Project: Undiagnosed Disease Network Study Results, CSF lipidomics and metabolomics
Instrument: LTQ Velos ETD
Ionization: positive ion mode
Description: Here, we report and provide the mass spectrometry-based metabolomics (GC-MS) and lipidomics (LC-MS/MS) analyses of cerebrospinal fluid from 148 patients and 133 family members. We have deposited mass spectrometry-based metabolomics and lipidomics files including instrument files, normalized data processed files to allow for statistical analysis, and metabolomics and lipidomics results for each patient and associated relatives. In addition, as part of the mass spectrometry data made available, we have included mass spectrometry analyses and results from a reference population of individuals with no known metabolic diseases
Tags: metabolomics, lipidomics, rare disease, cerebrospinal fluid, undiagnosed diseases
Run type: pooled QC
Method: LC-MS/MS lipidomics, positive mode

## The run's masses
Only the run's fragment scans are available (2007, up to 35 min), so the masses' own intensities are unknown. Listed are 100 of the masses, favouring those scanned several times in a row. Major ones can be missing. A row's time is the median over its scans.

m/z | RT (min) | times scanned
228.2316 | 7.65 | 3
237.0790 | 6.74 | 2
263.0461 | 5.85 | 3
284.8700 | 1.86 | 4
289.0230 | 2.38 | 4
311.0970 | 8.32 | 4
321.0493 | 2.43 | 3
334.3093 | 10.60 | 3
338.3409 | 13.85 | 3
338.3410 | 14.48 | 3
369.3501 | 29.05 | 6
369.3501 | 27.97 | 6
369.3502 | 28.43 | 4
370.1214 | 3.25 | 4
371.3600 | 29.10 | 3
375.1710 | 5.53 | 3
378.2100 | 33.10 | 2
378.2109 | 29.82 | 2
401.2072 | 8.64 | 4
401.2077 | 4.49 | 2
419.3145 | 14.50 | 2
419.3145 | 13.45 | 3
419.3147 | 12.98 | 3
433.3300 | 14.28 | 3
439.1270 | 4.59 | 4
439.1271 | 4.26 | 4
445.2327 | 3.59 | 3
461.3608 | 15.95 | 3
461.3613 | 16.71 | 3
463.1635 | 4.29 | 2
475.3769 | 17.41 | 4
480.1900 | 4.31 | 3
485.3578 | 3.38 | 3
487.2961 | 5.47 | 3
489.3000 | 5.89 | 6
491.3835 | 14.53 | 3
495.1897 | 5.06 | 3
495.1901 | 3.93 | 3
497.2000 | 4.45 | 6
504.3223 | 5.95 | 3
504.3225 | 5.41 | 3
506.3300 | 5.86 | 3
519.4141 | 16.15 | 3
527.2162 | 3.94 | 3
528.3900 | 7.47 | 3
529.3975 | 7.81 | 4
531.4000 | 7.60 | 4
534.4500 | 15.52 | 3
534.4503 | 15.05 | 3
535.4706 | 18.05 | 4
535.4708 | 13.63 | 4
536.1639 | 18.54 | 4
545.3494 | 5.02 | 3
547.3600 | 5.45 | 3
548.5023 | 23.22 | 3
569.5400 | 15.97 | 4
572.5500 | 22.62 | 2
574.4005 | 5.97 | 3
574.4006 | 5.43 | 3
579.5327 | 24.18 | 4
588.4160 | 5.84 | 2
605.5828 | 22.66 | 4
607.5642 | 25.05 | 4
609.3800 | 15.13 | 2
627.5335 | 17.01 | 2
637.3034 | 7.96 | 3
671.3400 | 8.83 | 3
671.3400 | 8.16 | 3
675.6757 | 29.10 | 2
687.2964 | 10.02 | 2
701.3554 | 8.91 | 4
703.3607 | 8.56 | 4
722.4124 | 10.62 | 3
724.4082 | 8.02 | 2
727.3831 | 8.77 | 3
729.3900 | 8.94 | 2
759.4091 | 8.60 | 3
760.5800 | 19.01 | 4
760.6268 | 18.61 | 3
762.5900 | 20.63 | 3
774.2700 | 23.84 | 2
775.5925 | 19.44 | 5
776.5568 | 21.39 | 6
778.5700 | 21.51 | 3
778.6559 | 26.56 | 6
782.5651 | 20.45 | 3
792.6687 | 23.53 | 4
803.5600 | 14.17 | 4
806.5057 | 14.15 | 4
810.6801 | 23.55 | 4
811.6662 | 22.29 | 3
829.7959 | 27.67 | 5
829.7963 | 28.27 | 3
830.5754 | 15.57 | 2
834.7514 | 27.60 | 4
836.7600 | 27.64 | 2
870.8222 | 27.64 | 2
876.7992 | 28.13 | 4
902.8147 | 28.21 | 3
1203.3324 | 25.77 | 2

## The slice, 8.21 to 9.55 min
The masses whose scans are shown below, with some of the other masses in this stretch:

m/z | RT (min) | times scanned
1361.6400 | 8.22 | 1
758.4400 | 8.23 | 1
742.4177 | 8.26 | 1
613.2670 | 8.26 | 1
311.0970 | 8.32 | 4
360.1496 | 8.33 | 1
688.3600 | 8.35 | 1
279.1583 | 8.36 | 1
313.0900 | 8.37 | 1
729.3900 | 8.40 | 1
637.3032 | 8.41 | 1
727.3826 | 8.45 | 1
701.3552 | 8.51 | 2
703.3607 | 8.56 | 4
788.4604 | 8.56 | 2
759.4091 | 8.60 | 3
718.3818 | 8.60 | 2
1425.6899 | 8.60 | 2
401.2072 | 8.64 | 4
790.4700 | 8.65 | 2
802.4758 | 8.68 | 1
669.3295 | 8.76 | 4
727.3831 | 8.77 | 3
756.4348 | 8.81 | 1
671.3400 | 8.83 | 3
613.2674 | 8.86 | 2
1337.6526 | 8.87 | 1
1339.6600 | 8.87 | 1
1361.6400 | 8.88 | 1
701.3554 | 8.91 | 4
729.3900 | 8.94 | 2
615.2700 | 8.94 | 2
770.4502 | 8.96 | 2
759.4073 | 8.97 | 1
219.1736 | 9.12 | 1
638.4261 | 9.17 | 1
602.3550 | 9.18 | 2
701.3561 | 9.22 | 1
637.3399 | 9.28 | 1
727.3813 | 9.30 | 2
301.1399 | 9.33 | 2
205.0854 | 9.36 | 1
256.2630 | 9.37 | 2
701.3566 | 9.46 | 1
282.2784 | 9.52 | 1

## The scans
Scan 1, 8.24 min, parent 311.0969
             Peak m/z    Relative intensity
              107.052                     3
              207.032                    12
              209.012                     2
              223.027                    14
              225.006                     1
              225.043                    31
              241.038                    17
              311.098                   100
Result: Likely siloxane background ion. Confidence 0.95.

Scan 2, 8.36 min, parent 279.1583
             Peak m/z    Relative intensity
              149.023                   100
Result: Ion C16H23O4+, likely [M+H]+ of C16H22O4; structure open. Confidence 0.77.
Fragment ions:
- 149.023 = C8H5O3+ loss of C8H18O
Ranked candidates for C16H22O4 [M+H]+:
- Dibutyl phthalate, CCCCOC(=O)c1ccccc1C(=O)OCCCC, p=0.30
- Diisobutyl phthalate, CC(C)COC(=O)c1ccccc1C(=O)OCC(C)C, p=0.08
- Octyl hydrogen phthalate, CCCCCCCCOC(=O)c1ccccc1C(=O)O, p=0.06
- something else, p=0.56

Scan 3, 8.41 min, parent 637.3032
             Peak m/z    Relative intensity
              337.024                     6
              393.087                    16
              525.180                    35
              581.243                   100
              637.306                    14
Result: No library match. Ranked ion formulas (unconfirmed): C27H50NaO15+, score 0.67; C29H49O15+, score 0.21. The first would be C27H50O15 as [M+Na]+. If C27H50NaO15+: fragment formulas: 581.243 C23H42NaO15+, 525.180 C19H34NaO15+, 393.087 C11H21O15+. Precursor loses C4H8 to 581.243.

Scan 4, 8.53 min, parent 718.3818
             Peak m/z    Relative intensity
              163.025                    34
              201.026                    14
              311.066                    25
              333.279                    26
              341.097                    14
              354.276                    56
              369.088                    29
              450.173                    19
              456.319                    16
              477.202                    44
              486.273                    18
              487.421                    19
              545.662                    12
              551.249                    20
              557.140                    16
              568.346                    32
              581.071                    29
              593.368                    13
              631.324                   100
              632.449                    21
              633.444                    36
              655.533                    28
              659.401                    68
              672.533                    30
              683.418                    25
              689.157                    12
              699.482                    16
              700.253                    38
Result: Tentative composition C35H62NO10P2+. Another ion of the same compound would help confirm this.

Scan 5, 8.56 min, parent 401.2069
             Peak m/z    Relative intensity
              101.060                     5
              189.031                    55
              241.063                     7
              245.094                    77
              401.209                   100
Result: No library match. Ranked ion formulas (unconfirmed): C20H34O6P+, score 0.22. By mass alone: 101.060 C5H9O2+.

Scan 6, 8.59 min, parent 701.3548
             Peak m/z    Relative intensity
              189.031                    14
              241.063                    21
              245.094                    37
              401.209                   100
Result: Tentative composition C35H59O10P2+. Confidence 0.75.
Fragment ions:
- 401.209 = C20H34O6P+
- 245.094 = C11H18O4P+
- 241.063 = C11H14O4P+
- 189.031 = C7H10O4P+

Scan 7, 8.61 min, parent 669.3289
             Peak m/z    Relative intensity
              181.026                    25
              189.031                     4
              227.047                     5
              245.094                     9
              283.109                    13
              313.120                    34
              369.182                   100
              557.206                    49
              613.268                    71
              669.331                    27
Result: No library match. Ranked ion formulas (unconfirmed): C34H55O9P2+, score 0.11. Precursor loses C4H8 to 613.268.

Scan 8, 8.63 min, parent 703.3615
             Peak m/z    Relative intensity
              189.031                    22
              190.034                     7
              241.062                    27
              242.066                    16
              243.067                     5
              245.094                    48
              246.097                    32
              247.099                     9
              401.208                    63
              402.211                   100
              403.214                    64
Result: Tentative composition C35H59O10P2+. The selected precursor is its M+2 isotope peak.

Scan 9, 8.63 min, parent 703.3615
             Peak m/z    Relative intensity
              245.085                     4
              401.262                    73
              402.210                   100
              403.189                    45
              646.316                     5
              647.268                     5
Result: Tentative composition C35H59O10P2+. The selected precursor is its M+2 isotope peak.

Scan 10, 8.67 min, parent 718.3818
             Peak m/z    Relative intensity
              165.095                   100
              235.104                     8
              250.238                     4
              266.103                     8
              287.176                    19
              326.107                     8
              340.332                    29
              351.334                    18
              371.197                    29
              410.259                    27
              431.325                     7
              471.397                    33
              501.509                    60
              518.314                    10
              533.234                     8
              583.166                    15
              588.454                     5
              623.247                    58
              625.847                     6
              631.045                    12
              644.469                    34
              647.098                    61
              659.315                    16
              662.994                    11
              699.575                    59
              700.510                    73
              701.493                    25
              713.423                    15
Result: Tentative composition C35H62NO10P2+. Another ion of the same compound would help confirm this. Some main peaks are unassigned, so the spectrum may be mixed.

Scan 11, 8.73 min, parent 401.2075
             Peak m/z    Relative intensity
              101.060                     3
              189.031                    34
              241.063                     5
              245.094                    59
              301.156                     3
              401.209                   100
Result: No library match. Ranked ion formulas (unconfirmed): C20H34O6P+, score 0.58; C25H30NaO3+, score 0.09. If C20H34O6P+: fragment formulas: 301.156 C15H26O4P+, 245.094 C11H18O4P+, 241.063 C11H14O4P+, 189.031 C7H10O4P+, 101.060 C5H9O2+.

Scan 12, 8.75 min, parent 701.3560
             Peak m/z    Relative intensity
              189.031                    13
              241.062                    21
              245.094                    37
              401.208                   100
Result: Tentative composition C35H59O10P2+. Confidence 0.75.
Fragment ions:
- 401.208 = C20H34O6P+
- 245.094 = C11H18O4P+
- 241.062 = C11H14O4P+
- 189.031 = C7H10O4P+

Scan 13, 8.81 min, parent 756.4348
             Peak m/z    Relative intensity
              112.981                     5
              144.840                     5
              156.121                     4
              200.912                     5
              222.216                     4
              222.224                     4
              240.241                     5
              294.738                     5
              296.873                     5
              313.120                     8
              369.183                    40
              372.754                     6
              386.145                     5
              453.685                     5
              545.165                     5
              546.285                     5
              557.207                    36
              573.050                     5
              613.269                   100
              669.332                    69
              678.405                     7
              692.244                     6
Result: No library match. Ranked ion formulas (unconfirmed): C35H66NO16+, score 0.45.

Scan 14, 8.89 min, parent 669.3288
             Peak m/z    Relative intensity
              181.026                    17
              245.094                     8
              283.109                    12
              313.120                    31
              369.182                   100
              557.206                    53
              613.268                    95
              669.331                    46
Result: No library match. Ranked ion formulas (unconfirmed): C34H55O9P2+, score 0.11. Precursor loses C4H8 to 613.268.

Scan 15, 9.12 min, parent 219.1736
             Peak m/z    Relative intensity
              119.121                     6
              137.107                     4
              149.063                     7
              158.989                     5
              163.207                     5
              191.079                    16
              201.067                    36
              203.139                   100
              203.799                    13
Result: Tentative composition C15H23O+. This scan alone may not settle the call. Some main peaks are unassigned, so the spectrum may be mixed.

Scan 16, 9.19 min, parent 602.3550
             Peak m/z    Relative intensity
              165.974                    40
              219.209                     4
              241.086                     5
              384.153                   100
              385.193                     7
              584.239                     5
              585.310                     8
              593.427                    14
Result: Likely Cn1c(=O)n(Cc2cc(C(C)(C)C)c(O)c(C(C)(C)C)c2)c(=O)n(Cc2cc(C(C)(C)C)c(O)c(C(C)(C)C)c2)c1=O (C34H49N3O5, [M+Na]+). Confidence 0.73. Class: Benzene and substituted derivatives. This scan alone may not settle the call.
Fragment ions:
- 384.153 = C18H23N3NaO5+
- 241.086 = C15H13O3+
- 165.974 = C4HNNaO5+
Ranked candidates for C34H49N3O5 [M+Na]+:
- Cn1c(=O)n(Cc2cc(C(C)(C)C)c(O)c(C(C)(C)C)c2)c(=O)n(Cc2cc(C(C)(C)C)c(O)c(C(C)(C)C)c2)c1=O, p=0.73
- something else, p=0.27

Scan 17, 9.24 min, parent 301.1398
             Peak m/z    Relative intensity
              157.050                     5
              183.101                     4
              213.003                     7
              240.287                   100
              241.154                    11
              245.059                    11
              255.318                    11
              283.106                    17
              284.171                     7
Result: The ion is C16H22NaO4+. Another ion of the same compound would help confirm this.

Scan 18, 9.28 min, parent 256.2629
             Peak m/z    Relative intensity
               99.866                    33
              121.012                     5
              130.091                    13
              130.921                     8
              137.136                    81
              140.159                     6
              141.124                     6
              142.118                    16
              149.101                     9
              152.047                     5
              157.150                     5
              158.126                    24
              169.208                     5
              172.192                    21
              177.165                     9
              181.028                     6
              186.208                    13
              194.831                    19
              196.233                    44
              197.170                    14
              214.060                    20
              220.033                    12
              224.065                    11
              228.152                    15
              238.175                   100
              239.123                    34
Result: Tentative composition C16H34NO+. This scan alone may not settle the call.

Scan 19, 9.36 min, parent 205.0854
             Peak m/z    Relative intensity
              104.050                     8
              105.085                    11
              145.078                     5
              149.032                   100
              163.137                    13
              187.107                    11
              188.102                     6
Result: Tentative composition C12H13O3+. This scan alone may not settle the call. Some main peaks are unassigned, so the spectrum may be mixed.

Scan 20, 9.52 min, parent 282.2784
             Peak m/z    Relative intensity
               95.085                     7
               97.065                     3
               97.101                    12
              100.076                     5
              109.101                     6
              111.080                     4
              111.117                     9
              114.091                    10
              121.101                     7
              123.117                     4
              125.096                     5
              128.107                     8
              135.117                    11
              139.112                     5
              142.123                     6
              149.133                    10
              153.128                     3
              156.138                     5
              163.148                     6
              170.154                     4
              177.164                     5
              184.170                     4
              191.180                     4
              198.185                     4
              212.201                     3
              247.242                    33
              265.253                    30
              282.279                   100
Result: A weak lead: FA 18:1 amide, C18H35NO, [M+H]+. Confidence 0.53.
Fragment ions:
- 282.279 = precursor
- 265.253 = C18H33O+ loss of NH3
- 247.242 = C18H31+ loss of H2O + NH3
- 212.201 = C13H26NO+ loss of C5H10
- 198.185 = C12H24NO+ loss of C6H12
- 184.170 = C11H22NO+ loss of C7H14
- 170.154 = C10H20NO+ loss of C8H16
- 156.138 = C9H18NO+ loss of C9H18
- 153.128 = C10H17O+ loss of C8H19N
- 149.133 = C11H17+
- 142.123 = C8H16NO+ loss of C10H20
- 139.112 = C9H15O+ loss of C9H21N
- 135.117 = C10H15+
- 128.107 = C7H14NO+ loss of C11H22
- 125.096 = C8H13O+ loss of C10H23N
- 123.117 = C9H15+ loss of C9H21NO
- 121.101 = C9H13+
- 114.091 = C6H12NO+ loss of C12H24
- 111.117 = C8H15+ loss of C10H21NO
- 111.080 = C7H11O+ loss of C11H25N
- 109.101 = C8H13+ loss of C10H23NO
- 100.076 = C5H10NO+ loss of C13H26
- 97.101 = C7H13+ loss of C11H23NO
- 97.065 = C6H9O+ loss of C12H27N
- 95.085 = C7H11+ loss of C11H25NO

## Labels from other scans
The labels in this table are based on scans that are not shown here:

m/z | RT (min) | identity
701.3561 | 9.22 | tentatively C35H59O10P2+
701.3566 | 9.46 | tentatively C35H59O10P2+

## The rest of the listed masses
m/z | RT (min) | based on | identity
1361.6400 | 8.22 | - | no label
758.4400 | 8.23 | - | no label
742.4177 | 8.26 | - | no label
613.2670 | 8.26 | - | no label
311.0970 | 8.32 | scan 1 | probably a siloxane background ion
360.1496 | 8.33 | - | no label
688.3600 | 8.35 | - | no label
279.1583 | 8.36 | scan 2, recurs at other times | probably C16H22O4 [M+H]+ (perhaps background, or a peak's tail)
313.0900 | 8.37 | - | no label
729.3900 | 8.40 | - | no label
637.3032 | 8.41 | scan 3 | no label
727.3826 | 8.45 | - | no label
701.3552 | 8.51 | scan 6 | tentatively C35H59O10P2+
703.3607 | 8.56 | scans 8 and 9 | perhaps an isotope peak of C35H59O10P2+
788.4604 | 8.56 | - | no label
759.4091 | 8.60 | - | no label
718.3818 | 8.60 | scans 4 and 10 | tentatively C35H62NO10P2+
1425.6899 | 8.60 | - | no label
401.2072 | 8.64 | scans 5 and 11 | no label
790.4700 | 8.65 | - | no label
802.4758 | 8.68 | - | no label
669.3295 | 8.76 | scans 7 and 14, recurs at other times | no label (perhaps background, or a peak's tail)
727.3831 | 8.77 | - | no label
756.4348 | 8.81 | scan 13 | no label
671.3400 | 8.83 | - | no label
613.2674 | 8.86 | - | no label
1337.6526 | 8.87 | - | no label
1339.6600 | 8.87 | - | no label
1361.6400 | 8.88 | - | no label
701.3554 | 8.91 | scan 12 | tentatively C35H59O10P2+
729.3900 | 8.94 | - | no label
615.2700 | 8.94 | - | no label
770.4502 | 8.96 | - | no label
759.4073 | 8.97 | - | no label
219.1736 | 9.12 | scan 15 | tentatively C15H23O+ (the spectrum may be mixed)
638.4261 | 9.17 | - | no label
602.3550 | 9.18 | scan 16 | likely Cn1c(=O)n(Cc2cc(C(C)(C)C)c(O)c(C(C)(C)C)c2)c(=O)n(Cc2cc(C(C)(C)C)c(O)c(C(C)(C)C)c2)c1=O, C34H49N3O5 [M+Na]+, usually a lab contaminant
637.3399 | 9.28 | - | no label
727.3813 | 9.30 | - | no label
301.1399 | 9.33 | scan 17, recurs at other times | probably C16H22NaO4+ (perhaps background, or a peak's tail)
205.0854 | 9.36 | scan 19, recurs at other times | tentatively C12H13O3+ (the spectrum may be mixed) (perhaps background, or a peak's tail)
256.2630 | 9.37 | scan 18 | tentatively C16H34NO+
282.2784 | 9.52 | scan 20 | tentatively FA 18:1 amide, C18H35NO [M+H]+, usually a lab contaminant